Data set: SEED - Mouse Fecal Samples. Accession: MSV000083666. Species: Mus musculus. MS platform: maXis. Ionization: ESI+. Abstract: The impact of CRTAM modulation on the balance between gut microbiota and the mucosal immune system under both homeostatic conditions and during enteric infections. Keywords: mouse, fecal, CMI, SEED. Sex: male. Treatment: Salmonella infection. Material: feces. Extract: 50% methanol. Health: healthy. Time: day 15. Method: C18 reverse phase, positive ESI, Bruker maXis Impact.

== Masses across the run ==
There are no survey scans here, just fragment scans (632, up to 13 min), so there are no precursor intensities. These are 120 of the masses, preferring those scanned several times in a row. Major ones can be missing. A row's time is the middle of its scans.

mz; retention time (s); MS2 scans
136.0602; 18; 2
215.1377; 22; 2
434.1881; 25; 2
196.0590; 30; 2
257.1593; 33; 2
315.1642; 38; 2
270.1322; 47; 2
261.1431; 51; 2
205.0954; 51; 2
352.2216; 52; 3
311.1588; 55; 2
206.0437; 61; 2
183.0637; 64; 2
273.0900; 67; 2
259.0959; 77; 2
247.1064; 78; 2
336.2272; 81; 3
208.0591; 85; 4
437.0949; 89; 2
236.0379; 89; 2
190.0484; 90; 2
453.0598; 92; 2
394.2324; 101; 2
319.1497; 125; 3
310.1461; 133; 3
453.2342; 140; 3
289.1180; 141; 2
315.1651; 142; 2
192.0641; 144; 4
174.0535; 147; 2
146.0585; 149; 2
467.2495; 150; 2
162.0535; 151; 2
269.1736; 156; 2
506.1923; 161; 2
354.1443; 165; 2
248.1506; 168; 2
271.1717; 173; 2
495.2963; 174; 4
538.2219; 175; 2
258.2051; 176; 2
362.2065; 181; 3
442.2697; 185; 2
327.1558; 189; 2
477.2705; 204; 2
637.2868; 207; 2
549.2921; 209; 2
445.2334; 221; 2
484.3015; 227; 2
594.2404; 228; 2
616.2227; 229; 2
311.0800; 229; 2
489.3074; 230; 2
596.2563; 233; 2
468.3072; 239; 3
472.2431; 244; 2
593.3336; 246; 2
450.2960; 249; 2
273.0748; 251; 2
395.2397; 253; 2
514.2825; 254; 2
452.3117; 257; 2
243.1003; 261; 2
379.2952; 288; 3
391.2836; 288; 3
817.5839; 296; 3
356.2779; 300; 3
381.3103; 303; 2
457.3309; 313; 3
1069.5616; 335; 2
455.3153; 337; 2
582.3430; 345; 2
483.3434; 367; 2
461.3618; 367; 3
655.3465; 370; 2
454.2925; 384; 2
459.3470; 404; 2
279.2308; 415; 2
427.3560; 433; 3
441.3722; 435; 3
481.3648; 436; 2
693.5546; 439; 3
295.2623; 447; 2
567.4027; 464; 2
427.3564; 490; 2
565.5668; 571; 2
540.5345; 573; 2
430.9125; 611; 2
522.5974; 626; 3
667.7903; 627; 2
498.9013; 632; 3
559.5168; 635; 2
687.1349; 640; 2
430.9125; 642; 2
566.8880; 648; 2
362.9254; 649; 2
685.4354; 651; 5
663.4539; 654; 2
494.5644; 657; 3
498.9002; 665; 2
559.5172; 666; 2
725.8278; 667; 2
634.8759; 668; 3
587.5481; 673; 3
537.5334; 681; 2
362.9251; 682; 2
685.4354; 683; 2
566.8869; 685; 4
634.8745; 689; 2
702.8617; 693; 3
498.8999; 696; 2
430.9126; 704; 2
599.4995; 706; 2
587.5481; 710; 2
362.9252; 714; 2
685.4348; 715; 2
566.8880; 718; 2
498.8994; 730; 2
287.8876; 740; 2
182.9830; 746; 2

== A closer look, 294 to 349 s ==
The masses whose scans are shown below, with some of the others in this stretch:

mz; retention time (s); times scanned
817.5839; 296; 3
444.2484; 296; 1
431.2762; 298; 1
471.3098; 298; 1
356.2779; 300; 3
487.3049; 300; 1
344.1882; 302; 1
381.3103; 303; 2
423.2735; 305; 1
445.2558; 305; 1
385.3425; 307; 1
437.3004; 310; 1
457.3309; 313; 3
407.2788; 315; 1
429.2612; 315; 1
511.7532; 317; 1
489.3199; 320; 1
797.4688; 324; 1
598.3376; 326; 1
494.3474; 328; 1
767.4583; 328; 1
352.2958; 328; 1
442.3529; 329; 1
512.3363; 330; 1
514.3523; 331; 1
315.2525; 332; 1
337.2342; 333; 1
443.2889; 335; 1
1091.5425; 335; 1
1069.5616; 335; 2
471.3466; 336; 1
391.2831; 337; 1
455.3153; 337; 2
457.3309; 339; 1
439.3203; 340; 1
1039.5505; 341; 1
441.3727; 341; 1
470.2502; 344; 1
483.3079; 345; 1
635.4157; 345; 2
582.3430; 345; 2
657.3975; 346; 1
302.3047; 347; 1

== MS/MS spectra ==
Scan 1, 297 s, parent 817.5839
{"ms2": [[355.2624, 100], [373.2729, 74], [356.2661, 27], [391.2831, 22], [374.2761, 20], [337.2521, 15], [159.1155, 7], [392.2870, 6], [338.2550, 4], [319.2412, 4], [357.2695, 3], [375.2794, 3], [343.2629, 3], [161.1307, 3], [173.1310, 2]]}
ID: Composition C48H81O10+; not identified further. Estimated probability 1.00.
Peaks: m/z 391.2831 C24H39O4+; m/z 373.2729 C24H37O3+; m/z 355.2624 C24H35O2+; m/z 159.1155 C12H15+

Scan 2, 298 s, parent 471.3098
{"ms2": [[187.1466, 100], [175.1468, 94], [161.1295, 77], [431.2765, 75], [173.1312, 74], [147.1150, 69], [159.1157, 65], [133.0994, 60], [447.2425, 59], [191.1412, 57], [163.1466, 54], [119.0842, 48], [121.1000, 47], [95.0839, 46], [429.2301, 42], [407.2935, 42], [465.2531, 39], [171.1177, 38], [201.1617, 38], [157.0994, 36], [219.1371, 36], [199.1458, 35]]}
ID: Composition C29H43O5+; not identified further. Estimated probability 0.98.
Peaks: m/z 431.2765 C26H39O5+ loss of C3H4; m/z 407.2935 C28H39O2+ loss of CH2O2 + H2O; m/z 219.1371 C14H19O2+; m/z 201.1617 C15H21+; m/z 199.1458 C15H19+; m/z 191.1412 C13H19O+; m/z 187.1466 C14H19+; m/z 175.1468 C13H19+; m/z 173.1312 C13H17+; m/z 163.1466 C12H19+; m/z 161.1295 C12H17+; m/z 159.1157 C12H15+; m/z 157.0994 C12H13+; m/z 147.1150 C11H15+; m/z 133.0994 C10H13+; m/z 121.1000 C9H13+; m/z 119.0842 C9H11+; m/z 95.0839 C7H11+
Chance of each structure for C29H42O5 [M+H]+: 25% C=C1CCC2(C(=O)O)CCC3(C)C(=CCC4C5(C)CC(O)C(O)C(C)(C=O)C5CCC43C)C2C1; 75% not listed

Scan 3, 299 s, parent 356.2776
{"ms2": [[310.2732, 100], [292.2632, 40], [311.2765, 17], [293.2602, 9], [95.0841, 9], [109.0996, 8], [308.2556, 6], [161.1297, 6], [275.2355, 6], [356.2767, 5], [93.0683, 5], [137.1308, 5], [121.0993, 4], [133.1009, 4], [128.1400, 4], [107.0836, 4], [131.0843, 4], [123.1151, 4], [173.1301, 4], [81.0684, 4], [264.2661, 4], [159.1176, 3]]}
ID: Ion C20H38NO4+, likely [M+H]+ of C20H37NO4; structure open. Estimated probability 0.93.
Peaks: m/z 356.2767 C20H38NO4+ (precursor); m/z 310.2732 C19H36NO2+ loss of CH2O2; m/z 308.2556 C19H34NO2+ loss of CH4O2; m/z 292.2632 C19H34NO+ loss of CH2O2 + H2O; m/z 275.2355 C19H31O+; m/z 161.1297 C12H17+; m/z 137.1308 C10H17+; m/z 133.1009 C10H13+; m/z 121.0993 C9H13+; m/z 109.0996 C8H13+; m/z 95.0841 C7H11+; m/z 93.0683 C7H9+
Chance of each structure for C20H37NO4 [M+H]+: 15% NC(CCCCCCCCC=CCCCCCCCC(=O)O)C(=O)O (in silico); 11% 18-(carboxymethylamino)octadec-9-enoic acid, O=C(O)CCCCCCCC=CCCCCCCCCNCC(=O)O; 74% not listed

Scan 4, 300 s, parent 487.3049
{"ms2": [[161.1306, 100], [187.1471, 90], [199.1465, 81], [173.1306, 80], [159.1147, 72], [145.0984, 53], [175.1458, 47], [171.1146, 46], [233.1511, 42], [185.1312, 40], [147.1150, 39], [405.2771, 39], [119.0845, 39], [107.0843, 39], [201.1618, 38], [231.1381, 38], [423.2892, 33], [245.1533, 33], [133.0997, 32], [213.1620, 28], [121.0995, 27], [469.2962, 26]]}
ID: Composition C29H43O6+; not identified further. Estimated probability 1.00.
Peaks: m/z 423.2892 C28H39O3+ loss of CH2O2 + H2O; m/z 405.2771 C28H37O2+; m/z 245.1533 C16H21O2+; m/z 233.1511 C15H21O2+; m/z 213.1620 C16H21+; m/z 201.1618 C15H21+; m/z 199.1465 C15H19+; m/z 187.1471 C14H19+; m/z 185.1312 C14H17+; m/z 175.1458 C13H19+; m/z 173.1306 C13H17+; m/z 171.1146 C13H15+; m/z 161.1306 C12H17+; m/z 159.1147 C12H15+; m/z 147.1150 C11H15+; m/z 145.0984 C11H13+; m/z 133.0997 C10H13+; m/z 121.0995 C9H13+; m/z 119.0845 C9H11+; m/z 107.0843 C8H11+

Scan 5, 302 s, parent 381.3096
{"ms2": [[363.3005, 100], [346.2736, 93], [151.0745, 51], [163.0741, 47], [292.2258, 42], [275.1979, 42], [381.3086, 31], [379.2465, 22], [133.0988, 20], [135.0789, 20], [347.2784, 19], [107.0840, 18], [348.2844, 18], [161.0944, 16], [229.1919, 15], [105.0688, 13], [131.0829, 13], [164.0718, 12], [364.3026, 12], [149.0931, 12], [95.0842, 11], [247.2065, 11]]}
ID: Best ion formula, uncertain: C22H41N2O3+. Estimated probability 0.55.
Peaks: m/z 381.3086 C22H41N2O3+ (precursor); m/z 363.3005 C22H39N2O2+ loss of H2O; m/z 346.2736 C22H36NO2+ loss of H2O + NH3; m/z 292.2258 C18H30NO2+ loss of C4H11NO; m/z 163.0741 C10H11O2+; m/z 161.0944 C11H13O+; m/z 151.0745 C9H11O2+; m/z 149.0931 C10H13O+; m/z 135.0789 C9H11O+; m/z 133.0988 C10H13+; m/z 131.0829 C10H11+; m/z 107.0840 C8H11+; m/z 105.0688 C8H9+; m/z 95.0842 C7H11+

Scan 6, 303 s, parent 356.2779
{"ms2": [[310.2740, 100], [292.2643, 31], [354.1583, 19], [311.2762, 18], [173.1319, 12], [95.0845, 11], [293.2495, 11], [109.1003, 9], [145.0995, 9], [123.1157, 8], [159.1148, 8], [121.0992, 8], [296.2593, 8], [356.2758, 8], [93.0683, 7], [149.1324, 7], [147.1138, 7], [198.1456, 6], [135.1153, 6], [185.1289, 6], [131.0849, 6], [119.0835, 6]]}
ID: Ion C20H38NO4+, likely [M+H]+ of C20H37NO4; structure open. Estimated probability 0.89.
Peaks: m/z 356.2758 C20H38NO4+ (precursor); m/z 310.2740 C19H36NO2+ loss of CH2O2; m/z 198.1456 C11H20NO2+; m/z 185.1289 C14H17+; m/z 173.1319 C13H17+; m/z 159.1148 C12H15+; m/z 149.1324 C11H17+; m/z 147.1138 C11H15+; m/z 145.0995 C11H13+; m/z 135.1153 C10H15+; m/z 131.0849 C10H11+; m/z 123.1157 C9H15+; m/z 121.0992 C9H13+; m/z 119.0835 C9H11+; m/z 109.1003 C8H13+; m/z 95.0845 C7H11+; m/z 93.0683 C7H9+
Chance of each structure for C20H37NO4 [M+H]+: 15% NC(CCCCCCCCC=CCCCCCCCC(=O)O)C(=O)O (in silico); 11% 18-(carboxymethylamino)octadec-9-enoic acid, O=C(O)CCCCCCCC=CCCCCCCCCNCC(=O)O; 74% not listed

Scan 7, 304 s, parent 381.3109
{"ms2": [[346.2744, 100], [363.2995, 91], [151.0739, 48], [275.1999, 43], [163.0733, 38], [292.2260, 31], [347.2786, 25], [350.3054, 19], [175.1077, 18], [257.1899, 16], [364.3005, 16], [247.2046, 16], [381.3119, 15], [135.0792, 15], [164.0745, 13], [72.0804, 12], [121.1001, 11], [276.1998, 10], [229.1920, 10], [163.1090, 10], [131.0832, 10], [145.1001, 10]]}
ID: Best ion formula, uncertain: C22H41N2O3+. Estimated probability 0.55.
Peaks: m/z 363.2995 C22H39N2O2+ loss of H2O; m/z 292.2260 C18H30NO2+ loss of C4H11NO; m/z 247.2046 C17H27O+; m/z 175.1077 C7H15N2O3+; m/z 163.1090 C11H15O+; m/z 163.0733 C10H11O2+; m/z 151.0739 C9H11O2+; m/z 145.1001 C11H13+; m/z 135.0792 C9H11O+; m/z 131.0832 C10H11+; m/z 121.1001 C9H13+; m/z 72.0804 C4H10N+

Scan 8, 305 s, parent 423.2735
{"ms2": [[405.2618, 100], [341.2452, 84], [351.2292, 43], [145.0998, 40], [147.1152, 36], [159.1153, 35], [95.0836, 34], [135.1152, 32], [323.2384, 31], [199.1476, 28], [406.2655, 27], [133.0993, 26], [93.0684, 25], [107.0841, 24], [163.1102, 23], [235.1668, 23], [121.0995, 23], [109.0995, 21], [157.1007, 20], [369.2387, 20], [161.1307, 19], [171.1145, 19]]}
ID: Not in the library, but it fragments like 12-Ketolithocholic acid (CC(CCC(=O)O)C1CCC2C3CCC4CC(O)CCC4(C)C3CC(=O)C12C) offset by +31.9898 = +O2. So [M+H]+ of C24H38O6. The formula is firmer than the structure.
Peaks: m/z 405.2618 C24H37O5+ loss of H2O; m/z 369.2387 C24H33O3+ loss of 3 H2O; m/z 351.2292 C24H31O2+; m/z 341.2452 C23H33O2+; m/z 199.1476 C15H19+; m/z 171.1145 C13H15+; m/z 161.1307 C12H17+; m/z 159.1153 C12H15+; m/z 157.1007 C12H13+; m/z 147.1152 C11H15+; m/z 145.0998 C11H13+; m/z 135.1152 C10H15+; m/z 133.0993 C10H13+; m/z 121.0995 C9H13+; m/z 109.0995 C8H13+; m/z 107.0841 C8H11+; m/z 95.0836 C7H11+; m/z 93.0684 C7H9+

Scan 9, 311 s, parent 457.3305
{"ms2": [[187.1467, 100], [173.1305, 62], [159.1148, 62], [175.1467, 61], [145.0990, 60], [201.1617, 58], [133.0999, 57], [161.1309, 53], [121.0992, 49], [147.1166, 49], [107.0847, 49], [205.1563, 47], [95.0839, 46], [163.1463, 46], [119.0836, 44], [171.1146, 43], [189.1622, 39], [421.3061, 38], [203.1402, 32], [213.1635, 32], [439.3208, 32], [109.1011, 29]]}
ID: Ion C29H45O4+, likely [M+H]+ of C29H44O4; structure open. Estimated probability 0.82.
Peaks: m/z 421.3061 C29H41O2+ loss of 2 H2O; m/z 213.1635 C16H21+; m/z 205.1563 C14H21O+; m/z 203.1402 C14H19O+; m/z 201.1617 C15H21+; m/z 189.1622 C14H21+; m/z 187.1467 C14H19+; m/z 175.1467 C13H19+; m/z 173.1305 C13H17+; m/z 171.1146 C13H15+; m/z 163.1463 C12H19+; m/z 161.1309 C12H17+; m/z 159.1148 C12H15+; m/z 147.1166 C11H15+; m/z 145.0990 C11H13+; m/z 133.0999 C10H13+; m/z 121.0992 C9H13+; m/z 119.0836 C9H11+; m/z 109.1011 C8H13+; m/z 107.0847 C8H11+; m/z 95.0839 C7H11+
Chance of each structure for C29H44O4 [M+H]+: 17% 30-Norhederagenin, C=C1CCC2(C(=O)O)CCC3(C)C(=CCC4C5(C)CCC(O)C(C)(CO)C5CCC43C)C2C1; 83% not listed

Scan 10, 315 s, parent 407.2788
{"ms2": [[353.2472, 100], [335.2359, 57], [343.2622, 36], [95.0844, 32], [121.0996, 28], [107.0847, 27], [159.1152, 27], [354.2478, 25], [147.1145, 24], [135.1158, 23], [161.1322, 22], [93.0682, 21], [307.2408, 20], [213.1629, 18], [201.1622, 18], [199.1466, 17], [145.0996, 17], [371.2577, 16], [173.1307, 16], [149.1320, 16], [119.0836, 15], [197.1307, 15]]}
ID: Best ion formula, uncertain: C24H39O5+. Estimated probability 0.85.
Peaks: m/z 371.2577 C24H35O3+ loss of 2 H2O; m/z 353.2472 C24H33O2+ loss of 3 H2O; m/z 343.2622 C23H35O2+ loss of CH2O2 + H2O; m/z 335.2359 C24H31O+; m/z 307.2408 C23H31+; m/z 213.1629 C16H21+; m/z 201.1622 C15H21+; m/z 199.1466 C15H19+; m/z 197.1307 C15H17+; m/z 173.1307 C13H17+; m/z 161.1322 C12H17+; m/z 159.1152 C12H15+; m/z 149.1320 C11H17+; m/z 147.1145 C11H15+; m/z 145.0996 C11H13+; m/z 135.1158 C10H15+; m/z 121.0996 C9H13+; m/z 119.0836 C9H11+; m/z 107.0847 C8H11+; m/z 95.0844 C7H11+; m/z 93.0682 C7H9+

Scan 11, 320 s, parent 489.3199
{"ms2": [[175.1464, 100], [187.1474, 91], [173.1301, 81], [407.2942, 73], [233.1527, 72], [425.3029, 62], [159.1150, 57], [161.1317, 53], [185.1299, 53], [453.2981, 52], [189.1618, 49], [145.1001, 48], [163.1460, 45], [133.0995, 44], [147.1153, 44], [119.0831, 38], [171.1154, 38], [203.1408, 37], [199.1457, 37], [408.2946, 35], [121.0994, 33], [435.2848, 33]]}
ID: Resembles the [M+H]+ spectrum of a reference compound (CC1CCC2(C(=O)O)CCC3(C)C(=CCC4C5(C)C(O)C(O)C(O)C(C)(C)C5CCC43C)C2C1(C)O, m/z 505.3524); the precursor differs by -CH4. Likely C29H44O6, observed as [M+H]+. Treat the relationship as a lead only.
Peaks: m/z 453.2981 C29H41O4+ loss of 2 H2O; m/z 435.2848 C29H39O3+ loss of 3 H2O; m/z 425.3029 C28H41O3+ loss of CH2O2 + H2O; m/z 407.2942 C28H39O2+; m/z 203.1408 C14H19O+; m/z 199.1457 C15H19+; m/z 189.1618 C14H21+; m/z 187.1474 C14H19+; m/z 185.1299 C14H17+; m/z 175.1464 C13H19+; m/z 173.1301 C13H17+; m/z 171.1154 C13H15+; m/z 163.1460 C12H19+; m/z 161.1317 C12H17+; m/z 159.1150 C12H15+; m/z 147.1153 C11H15+; m/z 145.1001 C11H13+; m/z 133.0995 C10H13+; m/z 121.0994 C9H13+; m/z 119.0831 C9H11+

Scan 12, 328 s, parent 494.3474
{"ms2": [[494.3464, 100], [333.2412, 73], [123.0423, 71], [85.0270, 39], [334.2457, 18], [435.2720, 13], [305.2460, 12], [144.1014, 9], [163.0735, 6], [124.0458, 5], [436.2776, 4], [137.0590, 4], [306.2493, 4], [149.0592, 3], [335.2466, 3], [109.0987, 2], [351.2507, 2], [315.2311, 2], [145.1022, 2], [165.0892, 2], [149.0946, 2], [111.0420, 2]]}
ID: Fragments are those of a acylcarnitine. Mass fits CAR 21:4;O2, C28H47NO6, as [M+H]+.
Peaks: m/z 494.3464 C28H48NO6+ (precursor); m/z 435.2720 C25H39O6+ loss of C3H9N; m/z 333.2412 C21H33O3+; m/z 305.2460 C20H33O2+; m/z 163.0735 C10H11O2+; m/z 149.0592 C9H9O2+; m/z 144.1014 C7H14NO2+; m/z 137.0590 C8H9O2+; m/z 123.0423 C7H7O2+; m/z 85.0270 C4H5O2+

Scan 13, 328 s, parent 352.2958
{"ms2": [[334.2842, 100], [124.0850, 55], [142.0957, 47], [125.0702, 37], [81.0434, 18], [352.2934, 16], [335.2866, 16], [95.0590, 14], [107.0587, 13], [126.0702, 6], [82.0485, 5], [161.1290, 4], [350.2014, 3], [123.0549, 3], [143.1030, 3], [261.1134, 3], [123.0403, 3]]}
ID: Ion C20H38N3O2+, likely [M+H]+ of C20H37N3O2; structure open. Estimated probability 0.99.
Peaks: m/z 352.2934 C20H38N3O2+ (precursor); m/z 334.2842 C20H36N3O+ loss of H2O; m/z 142.0957 C6H12N3O+; m/z 125.0702 C6H9N2O+; m/z 124.0850 C6H10N3+; m/z 107.0587 C6H7N2+; m/z 95.0590 C5H7N2+; m/z 81.0434 C4H5N2+
Chance of each structure for C20H37N3O2 [M+H]+: 21% CCCCCCCCCCCCCC(=O)NC(CO)Cc1cnc[nH]1 (in silico); 79% not listed

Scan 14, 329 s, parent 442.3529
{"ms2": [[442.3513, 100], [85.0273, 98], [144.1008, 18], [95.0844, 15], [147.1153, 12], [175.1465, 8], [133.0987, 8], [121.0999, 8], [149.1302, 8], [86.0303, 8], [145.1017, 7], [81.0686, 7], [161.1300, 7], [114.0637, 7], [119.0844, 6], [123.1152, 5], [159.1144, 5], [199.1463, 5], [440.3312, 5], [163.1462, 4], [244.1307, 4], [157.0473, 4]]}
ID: Fragments are those of a acylcarnitine. Mass fits CAR 18:1;O, C25H47NO5, as [M+H]+.
Peaks: m/z 442.3513 C25H48NO5+ (precursor); m/z 199.1463 C15H19+; m/z 175.1465 C13H19+; m/z 163.1462 C12H19+; m/z 161.1300 C12H17+; m/z 159.1144 C12H15+; m/z 157.0473 C7H9O4+; m/z 149.1302 C11H17+; m/z 147.1153 C11H15+; m/z 144.1008 C7H14NO2+; m/z 133.0987 C10H13+; m/z 123.1152 C9H15+; m/z 121.0999 C9H13+; m/z 119.0844 C9H11+; m/z 95.0844 C7H11+; m/z 85.0273 C4H5O2+; m/z 81.0686 C6H9+

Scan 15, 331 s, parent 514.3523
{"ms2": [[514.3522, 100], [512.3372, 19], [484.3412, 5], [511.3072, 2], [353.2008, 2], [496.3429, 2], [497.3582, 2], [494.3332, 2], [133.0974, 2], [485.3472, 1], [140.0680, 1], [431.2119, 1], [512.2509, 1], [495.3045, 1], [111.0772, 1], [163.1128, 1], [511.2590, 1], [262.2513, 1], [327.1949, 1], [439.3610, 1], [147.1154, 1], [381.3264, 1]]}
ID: Best ion formula, uncertain: C31H48NO5+. This ion alone may not settle the call.

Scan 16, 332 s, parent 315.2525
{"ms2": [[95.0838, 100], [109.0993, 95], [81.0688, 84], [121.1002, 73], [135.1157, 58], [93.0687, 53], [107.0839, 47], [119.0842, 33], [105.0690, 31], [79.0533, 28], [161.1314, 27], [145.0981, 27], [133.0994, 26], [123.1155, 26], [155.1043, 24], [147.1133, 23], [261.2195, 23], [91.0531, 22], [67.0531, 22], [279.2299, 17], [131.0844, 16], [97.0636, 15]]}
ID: Composition C18H35O4+; not identified further. This ion alone may not settle the call. Estimated probability 0.91.
Peaks: m/z 279.2299 C18H31O2+ loss of 2 H2O; m/z 261.2195 C18H29O+ loss of 3 H2O; m/z 161.1314 C12H17+; m/z 155.1043 C9H15O2+; m/z 145.0981 C11H13+; m/z 135.1157 C10H15+; m/z 133.0994 C10H13+; m/z 131.0844 C10H11+; m/z 123.1155 C9H15+; m/z 121.1002 C9H13+; m/z 119.0842 C9H11+; m/z 109.0993 C8H13+; m/z 107.0839 C8H11+; m/z 105.0690 C8H9+; m/z 97.0636 C6H9O+; m/z 95.0838 C7H11+; m/z 93.0687 C7H9+; m/z 91.0531 C7H7+; m/z 81.0688 C6H9+; m/z 79.0533 C6H7+; m/z 67.0531 C5H7+

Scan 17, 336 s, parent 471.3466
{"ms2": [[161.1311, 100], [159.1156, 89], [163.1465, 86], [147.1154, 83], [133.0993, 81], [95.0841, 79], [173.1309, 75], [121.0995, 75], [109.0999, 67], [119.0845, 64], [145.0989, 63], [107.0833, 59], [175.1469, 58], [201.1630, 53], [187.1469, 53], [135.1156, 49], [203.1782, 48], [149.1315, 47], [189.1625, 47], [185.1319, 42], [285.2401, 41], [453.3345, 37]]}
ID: Composition C30H47O4+; not identified further. Estimated probability 1.00.
Peaks: m/z 453.3345 C30H45O3+ loss of H2O; m/z 285.2401 C17H33O3+; m/z 203.1782 C15H23+; m/z 201.1630 C15H21+; m/z 189.1625 C14H21+; m/z 187.1469 C14H19+; m/z 185.1319 C14H17+; m/z 175.1469 C13H19+; m/z 173.1309 C13H17+; m/z 163.1465 C12H19+; m/z 161.1311 C12H17+; m/z 159.1156 C12H15+; m/z 149.1315 C11H17+; m/z 147.1154 C11H15+; m/z 145.0989 C11H13+; m/z 135.1156 C10H15+; m/z 133.0993 C10H13+; m/z 121.0995 C9H13+; m/z 119.0845 C9H11+; m/z 109.0999 C8H13+; m/z 107.0833 C8H11+; m/z 95.0841 C7H11+

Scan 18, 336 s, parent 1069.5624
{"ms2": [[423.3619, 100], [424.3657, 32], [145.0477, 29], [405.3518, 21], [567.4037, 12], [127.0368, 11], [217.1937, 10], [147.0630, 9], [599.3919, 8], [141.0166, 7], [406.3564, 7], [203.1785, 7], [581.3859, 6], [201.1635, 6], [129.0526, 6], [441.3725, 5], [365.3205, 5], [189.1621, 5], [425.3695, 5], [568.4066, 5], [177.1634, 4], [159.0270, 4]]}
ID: [M+H]+ of C54H84O21; probably Soyasaponin bg, CC1=C(O)C(=O)CC(OC2CC(C)(C)CC3C4=CCC5C6(C)CCC(OC7OC(C(=O)O)C(O)C(O)C7OC7OC(CO)C(O)C(O)C7OC7OC(C)C(O)C(O)C7O)C(C)(CO)C6CCC5(C)C4(C)CCC23C)O1 or a near isomer. Estimated probability 0.72.
Peaks: m/z 441.3725 C30H49O2+; m/z 423.3619 C30H47O+; m/z 405.3518 C23H49O5+; m/z 217.1937 C16H25+; m/z 203.1785 C15H23+; m/z 201.1635 C15H21+; m/z 189.1621 C14H21+; m/z 177.1634 C13H21+; m/z 147.0630 C6H11O4+; m/z 145.0477 C6H9O4+; m/z 141.0166 C6H5O4+; m/z 129.0526 C6H9O3+; m/z 127.0368 C6H7O3+

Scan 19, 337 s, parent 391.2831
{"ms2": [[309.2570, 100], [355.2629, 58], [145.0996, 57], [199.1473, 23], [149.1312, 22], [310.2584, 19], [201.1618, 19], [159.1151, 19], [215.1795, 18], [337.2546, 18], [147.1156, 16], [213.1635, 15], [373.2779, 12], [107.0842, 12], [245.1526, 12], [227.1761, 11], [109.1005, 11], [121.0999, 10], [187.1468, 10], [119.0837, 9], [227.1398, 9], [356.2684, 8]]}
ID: Level 2: 12-Ketolithocholic acid | C24H38O4 | [M+H]+ | CC(CCC(=O)O)C1CCC2C3CCC4CC(O)CCC4(C)C3CC(=O)C12C.
Peaks: m/z 355.2629 C24H35O2+ loss of 2 H2O; m/z 309.2570 C23H33+; m/z 245.1526 C16H21O2+; m/z 227.1761 C17H23+; m/z 213.1635 C16H21+; m/z 201.1618 C15H21+; m/z 199.1473 C15H19+; m/z 187.1468 C14H19+; m/z 159.1151 C12H15+; m/z 149.1312 C11H17+; m/z 147.1156 C11H15+; m/z 145.0996 C11H13+; m/z 121.0999 C9H13+; m/z 119.0837 C9H11+; m/z 109.1005 C8H13+; m/z 107.0842 C8H11+

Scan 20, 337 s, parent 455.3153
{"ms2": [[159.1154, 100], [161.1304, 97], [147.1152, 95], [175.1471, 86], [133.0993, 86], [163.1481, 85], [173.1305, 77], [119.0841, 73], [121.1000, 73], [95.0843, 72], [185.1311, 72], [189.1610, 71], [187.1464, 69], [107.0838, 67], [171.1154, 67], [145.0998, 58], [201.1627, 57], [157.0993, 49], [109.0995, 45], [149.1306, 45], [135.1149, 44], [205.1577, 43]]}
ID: Composition C29H43O4+; not identified further. Estimated probability 0.99.
Peaks: m/z 205.1577 C14H21O+; m/z 201.1627 C15H21+; m/z 189.1610 C14H21+; m/z 187.1464 C14H19+; m/z 185.1311 C14H17+; m/z 175.1471 C13H19+; m/z 173.1305 C13H17+; m/z 171.1154 C13H15+; m/z 163.1481 C12H19+; m/z 161.1304 C12H17+; m/z 159.1154 C12H15+; m/z 157.0993 C12H13+; m/z 149.1306 C11H17+; m/z 147.1152 C11H15+; m/z 145.0998 C11H13+; m/z 135.1149 C10H15+; m/z 133.0993 C10H13+; m/z 121.1000 C9H13+; m/z 119.0841 C9H11+; m/z 109.0995 C8H13+; m/z 107.0838 C8H11+; m/z 95.0843 C7H11+

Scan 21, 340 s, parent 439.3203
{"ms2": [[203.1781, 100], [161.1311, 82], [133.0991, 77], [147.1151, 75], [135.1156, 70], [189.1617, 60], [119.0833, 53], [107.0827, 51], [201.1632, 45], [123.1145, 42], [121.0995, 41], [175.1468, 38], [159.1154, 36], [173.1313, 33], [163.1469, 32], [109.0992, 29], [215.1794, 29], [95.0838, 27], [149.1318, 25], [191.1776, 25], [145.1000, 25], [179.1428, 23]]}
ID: Composition C29H43O3+; not identified further. Estimated probability 0.99.
Peaks: m/z 203.1781 C15H23+; m/z 201.1632 C15H21+; m/z 191.1776 C14H23+; m/z 189.1617 C14H21+; m/z 179.1428 C12H19O+; m/z 175.1468 C13H19+; m/z 173.1313 C13H17+; m/z 163.1469 C12H19+; m/z 161.1311 C12H17+; m/z 159.1154 C12H15+; m/z 149.1318 C11H17+; m/z 147.1151 C11H15+; m/z 145.1000 C11H13+; m/z 135.1156 C10H15+; m/z 133.0991 C10H13+; m/z 123.1145 C9H15+; m/z 121.0995 C9H13+; m/z 119.0833 C9H11+; m/z 109.0992 C8H13+; m/z 107.0827 C8H11+; m/z 95.0838 C7H11+

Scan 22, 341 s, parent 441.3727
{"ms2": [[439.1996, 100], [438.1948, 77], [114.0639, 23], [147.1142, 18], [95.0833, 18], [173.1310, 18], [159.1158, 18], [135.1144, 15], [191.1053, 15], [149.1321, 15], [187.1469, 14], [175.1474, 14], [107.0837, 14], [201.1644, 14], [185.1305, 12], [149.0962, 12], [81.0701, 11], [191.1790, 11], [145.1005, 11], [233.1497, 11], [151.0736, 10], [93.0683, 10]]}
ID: Best ion formula, uncertain: C30H49O2+. Estimated probability 0.80.
Peaks: m/z 233.1497 C15H21O2+; m/z 191.1790 C14H23+; m/z 191.1053 C12H15O2+; m/z 187.1469 C14H19+; m/z 185.1305 C14H17+; m/z 175.1474 C13H19+; m/z 173.1310 C13H17+; m/z 159.1158 C12H15+; m/z 151.0736 C9H11O2+; m/z 149.1321 C11H17+; m/z 147.1142 C11H15+; m/z 145.1005 C11H13+; m/z 135.1144 C10H15+; m/z 107.0837 C8H11+; m/z 95.0833 C7H11+; m/z 93.0683 C7H9+; m/z 81.0701 C6H9+

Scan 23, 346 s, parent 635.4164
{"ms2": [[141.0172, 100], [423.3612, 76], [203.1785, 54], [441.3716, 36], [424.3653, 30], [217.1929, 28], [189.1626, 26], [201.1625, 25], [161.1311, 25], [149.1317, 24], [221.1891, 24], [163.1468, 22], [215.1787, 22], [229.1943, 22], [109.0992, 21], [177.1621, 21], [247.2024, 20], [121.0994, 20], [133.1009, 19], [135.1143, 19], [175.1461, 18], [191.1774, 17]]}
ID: Ion C36H59O9+, likely [M+H]+ of C36H58O9; structure open. Estimated probability 0.87.
Peaks: m/z 441.3716 C30H49O2+; m/z 423.3612 C30H47O+; m/z 247.2024 C17H27O+; m/z 229.1943 C17H25+; m/z 221.1891 C15H25O+; m/z 217.1929 C16H25+; m/z 215.1787 C16H23+; m/z 203.1785 C15H23+; m/z 201.1625 C15H21+; m/z 191.1774 C14H23+; m/z 189.1626 C14H21+; m/z 177.1621 C13H21+; m/z 175.1461 C13H19+; m/z 163.1468 C12H19+; m/z 161.1311 C12H17+; m/z 149.1317 C11H17+; m/z 141.0172 C6H5O4+; m/z 135.1143 C10H15+; m/z 133.1009 C10H13+; m/z 121.0994 C9H13+; m/z 109.0992 C8H13+
Chance of each structure for C36H58O9 [M+H]+: 17% soyasapogenol B 3-O-beta-glucuronide, CC1(C)CC(O)C2(C)CCC3(C)C(=CCC4C5(C)CCC(OC6OC(C(=O)O)C(O)C(O)C6O)C(C)(CO)C5CCC43C)C2C1; 83% not listed

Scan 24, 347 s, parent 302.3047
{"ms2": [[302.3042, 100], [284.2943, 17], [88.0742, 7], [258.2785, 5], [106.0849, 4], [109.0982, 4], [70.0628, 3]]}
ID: Composition C18H40NO2+; not identified further. Estimated probability 1.00.
Peaks: m/z 302.3042 C18H40NO2+ (precursor); m/z 284.2943 C18H38NO+ loss of H2O; m/z 258.2785 C16H36NO+ loss of C2H4O

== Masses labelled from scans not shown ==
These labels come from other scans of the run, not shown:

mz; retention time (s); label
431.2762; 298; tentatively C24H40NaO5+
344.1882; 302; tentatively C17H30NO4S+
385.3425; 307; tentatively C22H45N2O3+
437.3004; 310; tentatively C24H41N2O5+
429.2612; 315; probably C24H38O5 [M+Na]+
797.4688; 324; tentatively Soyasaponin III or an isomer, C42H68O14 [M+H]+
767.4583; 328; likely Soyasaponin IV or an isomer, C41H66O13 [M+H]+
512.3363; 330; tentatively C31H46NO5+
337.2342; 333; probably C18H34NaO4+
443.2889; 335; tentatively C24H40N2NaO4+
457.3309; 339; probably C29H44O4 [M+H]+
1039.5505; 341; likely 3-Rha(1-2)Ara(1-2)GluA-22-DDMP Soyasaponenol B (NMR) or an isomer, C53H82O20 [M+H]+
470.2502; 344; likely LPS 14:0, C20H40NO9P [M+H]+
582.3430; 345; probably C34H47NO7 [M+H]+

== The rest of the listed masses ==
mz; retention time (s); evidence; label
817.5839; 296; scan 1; C48H81O10+
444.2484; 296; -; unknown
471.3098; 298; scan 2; C29H43O5+
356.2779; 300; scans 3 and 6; probably C20H37NO4 [M+H]+
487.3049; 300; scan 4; C29H43O6+
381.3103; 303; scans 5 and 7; tentatively C22H41N2O3+
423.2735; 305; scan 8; probably C24H38O6 [M+H]+
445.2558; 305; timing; probably [M+Na]+ of the molecule that gives 423.2735 (C24H38O6)
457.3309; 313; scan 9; probably C29H44O4 [M+H]+
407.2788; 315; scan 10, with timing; probably [M+H]+ of the molecule that gives 429.2612 (C24H38O5)
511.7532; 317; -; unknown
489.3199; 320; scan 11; probably C29H44O6 [M+H]+
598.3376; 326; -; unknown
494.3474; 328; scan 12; CAR 21:4;O2, C28H47NO6 [M+H]+
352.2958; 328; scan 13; probably C20H37N3O2 [M+H]+
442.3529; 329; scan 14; CAR 18:1;O, C25H47NO5 [M+H]+
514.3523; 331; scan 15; tentatively C31H48NO5+
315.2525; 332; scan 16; probably C18H35O4+
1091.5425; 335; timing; probably [M+Na]+ of the molecule that gives 1069.5616 (likely Soyasaponin bg or an isomer)
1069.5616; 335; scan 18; likely Soyasaponin bg or an isomer, C54H84O21 [M+H]+
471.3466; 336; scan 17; C30H47O4+
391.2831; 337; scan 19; putatively 12-Ketolithocholic acid, C24H38O4 [M+H]+
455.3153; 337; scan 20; C29H43O4+
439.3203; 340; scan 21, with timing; probably [M+H-H2O]+ of the molecule that gives 457.3309 (C29H44O4)
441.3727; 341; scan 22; tentatively C30H49O2+
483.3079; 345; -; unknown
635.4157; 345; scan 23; probably C36H58O9 [M+H]+
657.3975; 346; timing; probably [M+Na]+ of the molecule that gives 635.4157 (C36H58O9)
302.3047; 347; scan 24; C18H40NO2+

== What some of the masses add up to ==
- At 305 s, 2 masses probably come from one molecule, C24H38O6: 423.2735 [M+H]+ and 445.2558 [M+Na]+.
- At 315 s, 2 masses probably come from one molecule, C24H38O5: 429.2612 [M+Na]+ and 407.2788 [M+H]+.
- At 335 s, 2 masses probably come from one molecule, likely Soyasaponin bg or an isomer (C54H84O21): 1069.5616 [M+H]+ and 1091.5425 [M+Na]+.
- At 339 s, 2 masses probably come from one molecule, C29H44O4: 457.3309 [M+H]+ and 439.3203 [M+H-H2O]+.
- At 345 s, 2 masses probably come from one molecule, C36H58O9: 635.4157 [M+H]+ and 657.3975 [M+Na]+.